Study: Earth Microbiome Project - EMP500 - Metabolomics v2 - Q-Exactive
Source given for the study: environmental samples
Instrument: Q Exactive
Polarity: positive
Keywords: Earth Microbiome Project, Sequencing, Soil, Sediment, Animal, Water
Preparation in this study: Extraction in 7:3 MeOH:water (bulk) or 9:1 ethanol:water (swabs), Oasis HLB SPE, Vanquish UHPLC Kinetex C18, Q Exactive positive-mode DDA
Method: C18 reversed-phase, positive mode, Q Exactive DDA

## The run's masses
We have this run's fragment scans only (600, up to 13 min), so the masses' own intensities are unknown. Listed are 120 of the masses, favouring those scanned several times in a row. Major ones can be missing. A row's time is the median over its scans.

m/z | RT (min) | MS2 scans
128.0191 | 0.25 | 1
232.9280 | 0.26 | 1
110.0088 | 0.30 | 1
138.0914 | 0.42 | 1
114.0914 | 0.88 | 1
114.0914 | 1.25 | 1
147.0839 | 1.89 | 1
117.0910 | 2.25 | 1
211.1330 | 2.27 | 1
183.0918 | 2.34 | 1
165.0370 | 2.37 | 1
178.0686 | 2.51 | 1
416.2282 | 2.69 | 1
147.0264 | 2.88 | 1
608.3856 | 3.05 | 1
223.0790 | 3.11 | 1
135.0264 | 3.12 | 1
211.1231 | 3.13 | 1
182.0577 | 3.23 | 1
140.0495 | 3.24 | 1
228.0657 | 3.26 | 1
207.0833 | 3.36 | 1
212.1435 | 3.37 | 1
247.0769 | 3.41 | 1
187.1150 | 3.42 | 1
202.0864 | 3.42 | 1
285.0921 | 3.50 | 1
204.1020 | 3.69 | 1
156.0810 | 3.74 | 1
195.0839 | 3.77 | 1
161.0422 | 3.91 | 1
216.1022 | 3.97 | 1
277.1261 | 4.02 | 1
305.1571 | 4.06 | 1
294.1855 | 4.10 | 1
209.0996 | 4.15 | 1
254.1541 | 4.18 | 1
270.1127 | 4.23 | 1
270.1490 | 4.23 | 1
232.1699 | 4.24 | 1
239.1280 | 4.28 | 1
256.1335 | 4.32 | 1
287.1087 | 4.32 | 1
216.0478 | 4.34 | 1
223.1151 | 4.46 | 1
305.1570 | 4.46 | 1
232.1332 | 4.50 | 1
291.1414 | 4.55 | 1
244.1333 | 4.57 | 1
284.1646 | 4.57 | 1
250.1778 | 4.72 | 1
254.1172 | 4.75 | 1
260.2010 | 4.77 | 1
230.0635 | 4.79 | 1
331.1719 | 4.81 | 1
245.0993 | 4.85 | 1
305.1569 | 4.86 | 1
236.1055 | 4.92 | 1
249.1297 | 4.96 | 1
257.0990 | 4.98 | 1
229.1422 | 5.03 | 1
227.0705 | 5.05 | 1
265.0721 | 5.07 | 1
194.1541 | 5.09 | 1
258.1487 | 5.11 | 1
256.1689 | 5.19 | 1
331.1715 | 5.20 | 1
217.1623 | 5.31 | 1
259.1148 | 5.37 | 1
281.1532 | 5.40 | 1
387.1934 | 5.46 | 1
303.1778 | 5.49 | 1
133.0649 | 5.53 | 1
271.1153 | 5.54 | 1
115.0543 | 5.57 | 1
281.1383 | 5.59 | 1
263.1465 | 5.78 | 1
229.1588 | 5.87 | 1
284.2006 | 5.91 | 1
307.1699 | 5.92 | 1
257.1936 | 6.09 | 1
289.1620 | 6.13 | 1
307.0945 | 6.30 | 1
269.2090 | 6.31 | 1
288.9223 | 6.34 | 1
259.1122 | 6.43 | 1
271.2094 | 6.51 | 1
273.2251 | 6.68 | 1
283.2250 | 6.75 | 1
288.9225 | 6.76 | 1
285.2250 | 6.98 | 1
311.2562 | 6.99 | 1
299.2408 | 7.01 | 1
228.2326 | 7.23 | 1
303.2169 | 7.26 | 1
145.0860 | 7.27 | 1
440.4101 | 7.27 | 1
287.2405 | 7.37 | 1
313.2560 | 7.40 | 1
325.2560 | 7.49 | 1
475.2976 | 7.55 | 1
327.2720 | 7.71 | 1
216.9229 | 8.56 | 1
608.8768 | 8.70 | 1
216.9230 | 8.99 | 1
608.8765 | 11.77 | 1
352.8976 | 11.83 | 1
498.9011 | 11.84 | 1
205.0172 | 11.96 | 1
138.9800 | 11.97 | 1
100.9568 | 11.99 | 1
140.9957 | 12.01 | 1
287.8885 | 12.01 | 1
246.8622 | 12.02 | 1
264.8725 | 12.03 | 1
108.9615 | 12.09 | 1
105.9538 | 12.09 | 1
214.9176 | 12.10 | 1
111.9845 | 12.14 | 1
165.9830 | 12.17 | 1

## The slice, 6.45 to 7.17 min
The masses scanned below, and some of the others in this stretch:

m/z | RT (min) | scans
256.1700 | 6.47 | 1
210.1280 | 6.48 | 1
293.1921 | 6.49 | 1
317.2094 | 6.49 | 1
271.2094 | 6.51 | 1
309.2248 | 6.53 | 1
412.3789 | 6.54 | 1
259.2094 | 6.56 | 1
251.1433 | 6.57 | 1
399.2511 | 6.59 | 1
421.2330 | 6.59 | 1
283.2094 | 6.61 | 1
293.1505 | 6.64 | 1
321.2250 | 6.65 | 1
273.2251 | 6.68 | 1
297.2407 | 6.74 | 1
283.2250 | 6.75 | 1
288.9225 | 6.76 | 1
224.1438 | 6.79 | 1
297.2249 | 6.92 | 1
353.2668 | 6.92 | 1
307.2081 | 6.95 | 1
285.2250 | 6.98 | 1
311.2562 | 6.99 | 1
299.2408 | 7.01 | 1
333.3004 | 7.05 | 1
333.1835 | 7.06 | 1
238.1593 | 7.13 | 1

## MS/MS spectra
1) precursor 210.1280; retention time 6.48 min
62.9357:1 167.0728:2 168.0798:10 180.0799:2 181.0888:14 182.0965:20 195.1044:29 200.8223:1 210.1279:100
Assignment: Ion C15H16N+, likely [M+H]+ of C15H15N; structure open. Confidence 0.99. Likely class: Indoles and derivatives.
Peaks:
  m/z 210.1279 precursor
  m/z 195.1044 C14H13N+•
  m/z 182.0965 C13H12N+
  m/z 181.0888 C13H11N+•

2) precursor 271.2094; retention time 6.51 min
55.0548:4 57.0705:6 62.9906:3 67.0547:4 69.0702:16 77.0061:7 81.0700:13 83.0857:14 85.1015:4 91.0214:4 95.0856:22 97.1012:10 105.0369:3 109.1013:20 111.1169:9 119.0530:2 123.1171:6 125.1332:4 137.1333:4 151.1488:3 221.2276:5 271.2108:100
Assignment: Fragments with one fitting formula: 123.1171 C9H15+, 111.1169 C8H15+, 109.1013 C8H13+, 97.1012 C7H13+, 95.0856 C7H11+, 85.1015 C6H13+, 83.0857 C6H11+, 81.0700 C6H9+, 69.0702 C5H9+, 67.0547 C5H7+. Formula candidates: C16H31OS+, score 0.48. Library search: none.

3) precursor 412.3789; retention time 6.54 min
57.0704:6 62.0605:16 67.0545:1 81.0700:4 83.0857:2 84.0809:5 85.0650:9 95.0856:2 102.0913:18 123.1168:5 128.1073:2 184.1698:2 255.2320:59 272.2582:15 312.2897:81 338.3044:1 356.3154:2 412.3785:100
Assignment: Ion C25H50NO3+, likely [M+H]+ of C25H49NO3; structure open. Confidence 0.90.
Candidates for C25H49NO3 [M+H]+, with the chance of each:
  CCCCCCCCCCCCCC(=O)OCCN1C(C)(C)CC(O)CC1(C)C (in silico) (0.18)
  not listed (0.82)
Peaks:
  m/z 412.3785 precursor
  m/z 312.2897 C19H38NO2+
  m/z 272.2582 C16H34NO2+
  m/z 255.2320 C16H31O2+
  m/z 123.1168 C9H15+
  m/z 102.0913 C5H12NO+
  m/z 85.0650 C5H9O+
  m/z 84.0809 C5H10N+
  m/z 81.0700 C6H9+
  m/z 62.0605 C2H8NO+
  m/z 57.0704 C4H9+

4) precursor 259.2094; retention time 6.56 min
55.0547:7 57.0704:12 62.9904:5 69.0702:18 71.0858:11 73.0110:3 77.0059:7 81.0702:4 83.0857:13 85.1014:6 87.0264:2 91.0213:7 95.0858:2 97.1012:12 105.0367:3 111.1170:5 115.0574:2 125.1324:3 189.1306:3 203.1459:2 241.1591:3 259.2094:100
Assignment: Ion formula probably C15H31OS+. Confidence 0.59.
Candidates for C15H30OS [M+H]+, with the chance of each:
  1-sulfinylpentadecane, CCCCCCCCCCCCCCC=S=O (0.10)
  not listed (0.90)
Peaks:
  m/z 259.2094 precursor
  m/z 203.1459 C11H23OS+
  m/z 189.1306 C10H21OS+
  m/z 125.1324 C9H17+
  m/z 115.0574 C6H11S+
  m/z 111.1170 C8H15+
  m/z 105.0367 C4H9OS+
  m/z 97.1012 C7H13+
  m/z 95.0858 C7H11+
  m/z 91.0213 C3H7OS+
  m/z 87.0264 C4H7S+
  m/z 85.1014 C6H13+
  m/z 83.0857 C6H11+
  m/z 81.0702 C6H9+
  m/z 77.0059 C2H5OS+
  m/z 73.0110 C3H5S+
  m/z 71.0858 C5H11+
  m/z 69.0702 C5H9+
  m/z 62.9904 CH3OS+
  m/z 57.0704 C4H9+
  m/z 55.0547 C4H7+

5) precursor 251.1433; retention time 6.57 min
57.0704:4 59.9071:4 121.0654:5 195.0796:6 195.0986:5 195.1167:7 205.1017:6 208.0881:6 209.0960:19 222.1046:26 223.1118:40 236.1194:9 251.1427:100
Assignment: Ion formula C18H19O+; adduct and structure open. Confidence 1.00.
Peaks:
  m/z 251.1427 precursor
  m/z 236.1194 C17H16O+•
  m/z 223.1118 C16H15O+
  m/z 222.1046 C16H14O+•
  m/z 209.0960 C15H13O+
  m/z 208.0881 C15H12O+•
  m/z 205.1017 C16H13+
  m/z 195.1167 C15H15+
  m/z 121.0654 C8H9O+
  m/z 57.0704 C4H9+

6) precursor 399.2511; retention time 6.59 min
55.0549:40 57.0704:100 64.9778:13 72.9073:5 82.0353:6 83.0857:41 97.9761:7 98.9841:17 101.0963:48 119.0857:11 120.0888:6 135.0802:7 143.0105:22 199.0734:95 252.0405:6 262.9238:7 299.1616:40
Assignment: Tri(butoxyethyl)phosphate, CCCCOCCOP(=O)(OCCOCCCC)OCCOCCCC; C18H39O7P, [M+H]+. No standard was run. Confidence 0.95. Likely class: Organic phosphoric acids and derivatives.
Candidates for C18H39O7P [M+H]+, with the chance of each:
  Tri(butoxyethyl)phosphate, CCCCOCCOP(=O)(OCCOCCCC)OCCOCCCC (0.95)
  not listed (0.05)
Peaks:
  m/z 299.1616 C12H28O6P+ (piece *OP(=O)(OCCOCCCC)OCCOCCCC)
  m/z 199.0734 C6H16O5P+
  m/z 143.0105 C2H8O5P+
  m/z 135.0802 C9H11O+
  m/z 119.0857 C9H11+
  m/z 101.0963 C6H13O+ (piece *CCOCCCC)
  m/z 98.9841 H4O4P+
  m/z 83.0857 C6H11+
  m/z 57.0704 C4H9+ (piece *CCCC)
  m/z 55.0549 C4H7+

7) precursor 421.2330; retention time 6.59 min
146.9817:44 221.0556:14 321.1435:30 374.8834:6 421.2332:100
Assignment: Comes out with scan 6, and the two masses fit one molecule, C18H39O7P, as [M+H]+ there and [M+Na]+ here. Tentatively Tri(butoxyethyl)phosphate, CCCCOCCOP(=O)(OCCOCCCC)OCCOCCCC (C18H39O7P, [M+Na]+). Confidence 0.60. Likely class: Organic phosphoric acids and derivatives.
Candidates for C18H39O7P [M+Na]+, with the chance of each:
  Tri(butoxyethyl)phosphate, CCCCOCCOP(=O)(OCCOCCCC)OCCOCCCC (0.66)
  not listed (0.34)
Peaks:
  m/z 421.2332 precursor
  m/z 321.1435 C12H27NaO6P+
  m/z 221.0556 C6H15NaO5P+
  m/z 146.9817 C2H5NaO4P+

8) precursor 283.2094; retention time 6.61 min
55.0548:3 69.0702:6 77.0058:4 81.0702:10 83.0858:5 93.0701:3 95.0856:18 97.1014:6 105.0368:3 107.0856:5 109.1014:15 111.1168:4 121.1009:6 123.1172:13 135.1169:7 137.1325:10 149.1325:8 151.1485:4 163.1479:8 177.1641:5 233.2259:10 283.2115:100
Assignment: Fragments with one fitting formula: 163.1479 C12H19+, 151.1485 C11H19+, 149.1325 C11H17+, 137.1325 C10H17+, 135.1169 C10H15+, 123.1172 C9H15+, 121.1009 C9H13+, 111.1168 C8H15+, 109.1014 C8H13+, 107.0856 C8H11+, 97.1014 C7H13+, 95.0856 C7H11+, 93.0701 C7H9+, 83.0858 C6H11+, 81.0702 C6H9+, 69.0702 C5H9+. Formula candidates: C17H31OS+, score 0.24. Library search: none.

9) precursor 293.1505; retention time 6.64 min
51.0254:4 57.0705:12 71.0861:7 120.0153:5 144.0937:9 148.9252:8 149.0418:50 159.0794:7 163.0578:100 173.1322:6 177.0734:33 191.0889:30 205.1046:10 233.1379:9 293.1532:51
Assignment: Ion formula probably C18H22NaO2+. Another ion of the same compound would help confirm this. Much of the strong signal is not assigned to this ion.

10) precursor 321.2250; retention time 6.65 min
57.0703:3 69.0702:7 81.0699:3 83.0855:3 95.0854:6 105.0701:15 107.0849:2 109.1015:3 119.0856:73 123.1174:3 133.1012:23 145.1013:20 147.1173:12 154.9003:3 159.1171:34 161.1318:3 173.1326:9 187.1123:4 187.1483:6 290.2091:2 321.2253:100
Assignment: Formula candidates: C20H33OS+, score 0.87. Under C20H33OS+: fragment formulas: 187.1483 C14H19+, 187.1123 C13H15O+, 173.1326 C13H17+, 161.1318 C12H17+, 159.1171 C12H15+, 147.1173 C11H15+, 145.1013 C11H13+, 133.1012 C10H13+, 119.0856 C9H11+, 109.1015 C8H13+, 105.0701 C8H9+, 95.0854 C7H11+, 83.0855 C6H11+, 81.0699 C6H9+, 69.0702 C5H9+. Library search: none.

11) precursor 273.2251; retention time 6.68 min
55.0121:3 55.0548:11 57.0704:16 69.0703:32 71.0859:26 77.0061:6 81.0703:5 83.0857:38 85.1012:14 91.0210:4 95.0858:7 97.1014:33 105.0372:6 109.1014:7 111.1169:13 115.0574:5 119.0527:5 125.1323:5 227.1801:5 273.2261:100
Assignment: Fragments with one fitting formula: 125.1323 C9H17+, 111.1169 C8H15+, 97.1014 C7H13+, 85.1012 C6H13+, 83.0857 C6H11+, 71.0859 C5H11+, 69.0703 C5H9+, 57.0704 C4H9+. Formula candidates: C16H33OS+, score 0.33. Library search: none.

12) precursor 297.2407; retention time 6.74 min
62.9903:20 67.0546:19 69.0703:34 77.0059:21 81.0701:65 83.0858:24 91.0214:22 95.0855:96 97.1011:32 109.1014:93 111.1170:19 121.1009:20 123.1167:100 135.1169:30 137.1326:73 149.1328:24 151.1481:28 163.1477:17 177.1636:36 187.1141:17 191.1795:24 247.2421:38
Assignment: Ion formula probably C16H34NaO3+. Possibly formed in the source. Confidence 0.75.
Peaks:
  m/z 191.1795 C14H23+
  m/z 177.1636 C13H21+
  m/z 163.1477 C12H19+
  m/z 151.1481 C11H19+
  m/z 149.1328 C11H17+
  m/z 137.1326 C10H17+
  m/z 135.1169 C10H15+
  m/z 123.1167 C9H15+
  m/z 121.1009 C9H13+
  m/z 111.1170 C8H15+
  m/z 109.1014 C8H13+
  m/z 97.1011 C7H13+
  m/z 95.0855 C7H11+
  m/z 83.0858 C6H11+
  m/z 81.0701 C6H9+
  m/z 69.0703 C5H9+
  m/z 67.0546 C5H7+

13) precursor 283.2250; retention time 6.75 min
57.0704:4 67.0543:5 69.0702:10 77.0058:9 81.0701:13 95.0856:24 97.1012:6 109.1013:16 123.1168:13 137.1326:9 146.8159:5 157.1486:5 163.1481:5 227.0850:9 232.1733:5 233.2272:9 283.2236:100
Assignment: Fragments with one fitting formula: 163.1481 C12H19+, 137.1326 C10H17+, 123.1168 C9H15+, 109.1013 C8H13+, 97.1012 C7H13+, 95.0856 C7H11+, 81.0701 C6H9+, 69.0702 C5H9+, 67.0543 C5H7+. Formula: undetermined. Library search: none.

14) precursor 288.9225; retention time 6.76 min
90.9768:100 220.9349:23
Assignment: Reads as inorganic or metal-containing ion. A better scan would help confirm this. Confidence 0.66.

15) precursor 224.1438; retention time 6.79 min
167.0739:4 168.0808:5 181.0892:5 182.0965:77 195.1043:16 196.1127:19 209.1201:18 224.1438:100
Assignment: Ion C16H18N+, likely [M+H]+ of C16H17N; structure open. Confidence 0.90.
Peaks:
  m/z 224.1438 precursor
  m/z 209.1201 C15H15N+•
  m/z 196.1127 C14H14N+
  m/z 195.1043 C14H13N+•
  m/z 182.0965 C13H12N+
  m/z 168.0808 C12H10N+

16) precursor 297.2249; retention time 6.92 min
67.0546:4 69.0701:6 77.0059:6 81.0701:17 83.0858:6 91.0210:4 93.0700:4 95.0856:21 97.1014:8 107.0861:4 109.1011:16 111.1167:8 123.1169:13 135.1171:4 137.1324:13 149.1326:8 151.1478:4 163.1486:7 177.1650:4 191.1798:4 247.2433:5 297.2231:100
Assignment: Fragments with one fitting formula: 163.1486 C12H19+, 151.1478 C11H19+, 149.1326 C11H17+, 137.1324 C10H17+, 135.1171 C10H15+, 123.1169 C9H15+, 111.1167 C8H15+, 109.1011 C8H13+, 107.0861 C8H11+, 97.1014 C7H13+, 95.0856 C7H11+, 93.0700 C7H9+, 83.0858 C6H11+, 81.0701 C6H9+, 69.0701 C5H9+, 67.0546 C5H7+. Formula candidates: C18H33OS+, score 0.29. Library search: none.

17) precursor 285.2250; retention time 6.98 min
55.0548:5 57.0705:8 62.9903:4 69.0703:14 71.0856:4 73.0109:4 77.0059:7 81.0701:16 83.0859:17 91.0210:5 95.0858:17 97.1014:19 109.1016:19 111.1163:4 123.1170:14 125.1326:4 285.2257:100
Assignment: Fragments with one fitting formula: 125.1326 C9H17+, 123.1170 C9H15+, 109.1016 C8H13+, 97.1014 C7H13+, 95.0858 C7H11+, 83.0859 C6H11+, 81.0701 C6H9+, 71.0856 C5H11+, 69.0703 C5H9+. Formula candidates: C17H33OS+, score 0.39. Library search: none.

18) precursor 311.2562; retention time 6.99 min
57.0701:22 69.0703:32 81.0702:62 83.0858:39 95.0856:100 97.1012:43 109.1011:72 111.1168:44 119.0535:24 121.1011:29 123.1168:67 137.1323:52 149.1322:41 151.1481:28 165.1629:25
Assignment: Ion formula probably C17H36NaO3+. Another ion of the same compound would help confirm this. Confidence 0.54.
Peaks:
  m/z 165.1629 C12H21+
  m/z 151.1481 C11H19+
  m/z 149.1322 C11H17+
  m/z 137.1323 C10H17+
  m/z 123.1168 C9H15+
  m/z 121.1011 C9H13+
  m/z 111.1168 C8H15+
  m/z 109.1011 C8H13+
  m/z 97.1012 C7H13+
  m/z 95.0856 C7H11+
  m/z 83.0858 C6H11+
  m/z 81.0702 C6H9+
  m/z 69.0703 C5H9+
  m/z 57.0701 C4H9+

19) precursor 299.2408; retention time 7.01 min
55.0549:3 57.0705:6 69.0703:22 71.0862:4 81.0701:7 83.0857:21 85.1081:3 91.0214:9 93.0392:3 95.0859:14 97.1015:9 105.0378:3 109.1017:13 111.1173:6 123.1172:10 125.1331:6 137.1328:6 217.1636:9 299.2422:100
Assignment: Fragments with one fitting formula: 137.1328 C10H17+, 123.1172 C9H15+, 111.1173 C8H15+, 109.1017 C8H13+, 97.1015 C7H13+, 95.0859 C7H11+, 83.0857 C6H11+, 81.0701 C6H9+, 69.0703 C5H9+. Formula candidates: C18H35OS+, score 0.24. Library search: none.

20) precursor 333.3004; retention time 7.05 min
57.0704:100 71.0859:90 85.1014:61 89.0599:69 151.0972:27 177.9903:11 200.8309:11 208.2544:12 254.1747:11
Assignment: Tentatively 2-[2-(2-tridecoxyethoxy)ethoxy]ethanol, CCCCCCCCCCCCCOCCOCCOCCO or a related isomer (C19H40O4, [M+H]+). Confidence 0.62. Likely class: Organooxygen compounds.
Peaks:
  m/z 151.0972 C6H15O4+
  m/z 85.1014 C6H13+
  m/z 71.0859 C5H11+
  m/z 57.0704 C4H9+

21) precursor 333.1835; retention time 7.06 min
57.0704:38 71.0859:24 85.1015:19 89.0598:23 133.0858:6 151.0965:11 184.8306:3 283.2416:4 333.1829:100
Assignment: Fragments with one fitting formula: 151.0965 C6H15O4+, 133.0858 C6H13O3+, 89.0598 C4H9O2+, 85.1015 C6H13+, 71.0859 C5H11+, 57.0704 C4H9+. Formula: undetermined. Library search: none.

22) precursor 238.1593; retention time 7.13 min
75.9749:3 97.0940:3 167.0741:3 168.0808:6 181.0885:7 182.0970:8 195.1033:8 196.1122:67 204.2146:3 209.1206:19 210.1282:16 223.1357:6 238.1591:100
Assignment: Ion formula C17H20N+; adduct and structure open. Confidence 1.00. Likely class: Indoles and derivatives.
Peaks:
  m/z 238.1591 precursor
  m/z 210.1282 C15H16N+
  m/z 209.1206 C15H15N+•
  m/z 196.1122 C14H14N+
  m/z 182.0970 C13H12N+
  m/z 168.0808 C12H10N+

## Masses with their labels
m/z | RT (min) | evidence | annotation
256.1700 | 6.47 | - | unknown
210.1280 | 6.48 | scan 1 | probably C15H15N [M+H]+
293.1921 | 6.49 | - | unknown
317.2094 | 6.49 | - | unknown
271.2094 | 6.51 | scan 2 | unknown
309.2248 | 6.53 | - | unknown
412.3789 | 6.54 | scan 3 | probably C25H49NO3 [M+H]+
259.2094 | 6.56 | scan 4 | tentatively C15H31OS+
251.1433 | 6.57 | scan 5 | C18H19O+
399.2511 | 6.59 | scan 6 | Tri(butoxyethyl)phosphate, C18H39O7P [M+H]+, usually a lab contaminant
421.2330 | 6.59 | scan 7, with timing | probably [M+Na]+ of the molecule that gives 399.2511 (Tri(butoxyethyl)phosphate), usually a lab contaminant
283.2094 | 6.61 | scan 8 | unknown
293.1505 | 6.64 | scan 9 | tentatively C18H22NaO2+ (the spectrum may be mixed)
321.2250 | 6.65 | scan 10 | unknown
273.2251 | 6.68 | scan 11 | unknown
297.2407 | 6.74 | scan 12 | tentatively C16H34NaO3+
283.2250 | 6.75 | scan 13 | unknown
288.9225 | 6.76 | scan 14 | probably an inorganic or metal-containing ion
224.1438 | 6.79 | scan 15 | probably C16H17N [M+H]+
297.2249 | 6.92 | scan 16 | unknown
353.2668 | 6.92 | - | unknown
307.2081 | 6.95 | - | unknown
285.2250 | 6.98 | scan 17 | unknown
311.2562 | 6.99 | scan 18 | tentatively C17H36NaO3+
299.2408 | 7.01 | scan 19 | unknown
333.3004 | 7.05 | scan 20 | tentatively 2-[2-(2-tridecoxyethoxy)ethoxy]ethanol or an isomer, C19H40O4 [M+H]+, usually a lab contaminant
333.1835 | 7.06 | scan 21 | unknown
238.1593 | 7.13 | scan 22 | C17H20N+

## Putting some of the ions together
- At 6.59 min, 2 masses probably come from one molecule, Tri(butoxyethyl)phosphate (C18H39O7P), usually a lab contaminant: 399.2511 [M+H]+ and 421.2330 [M+Na]+.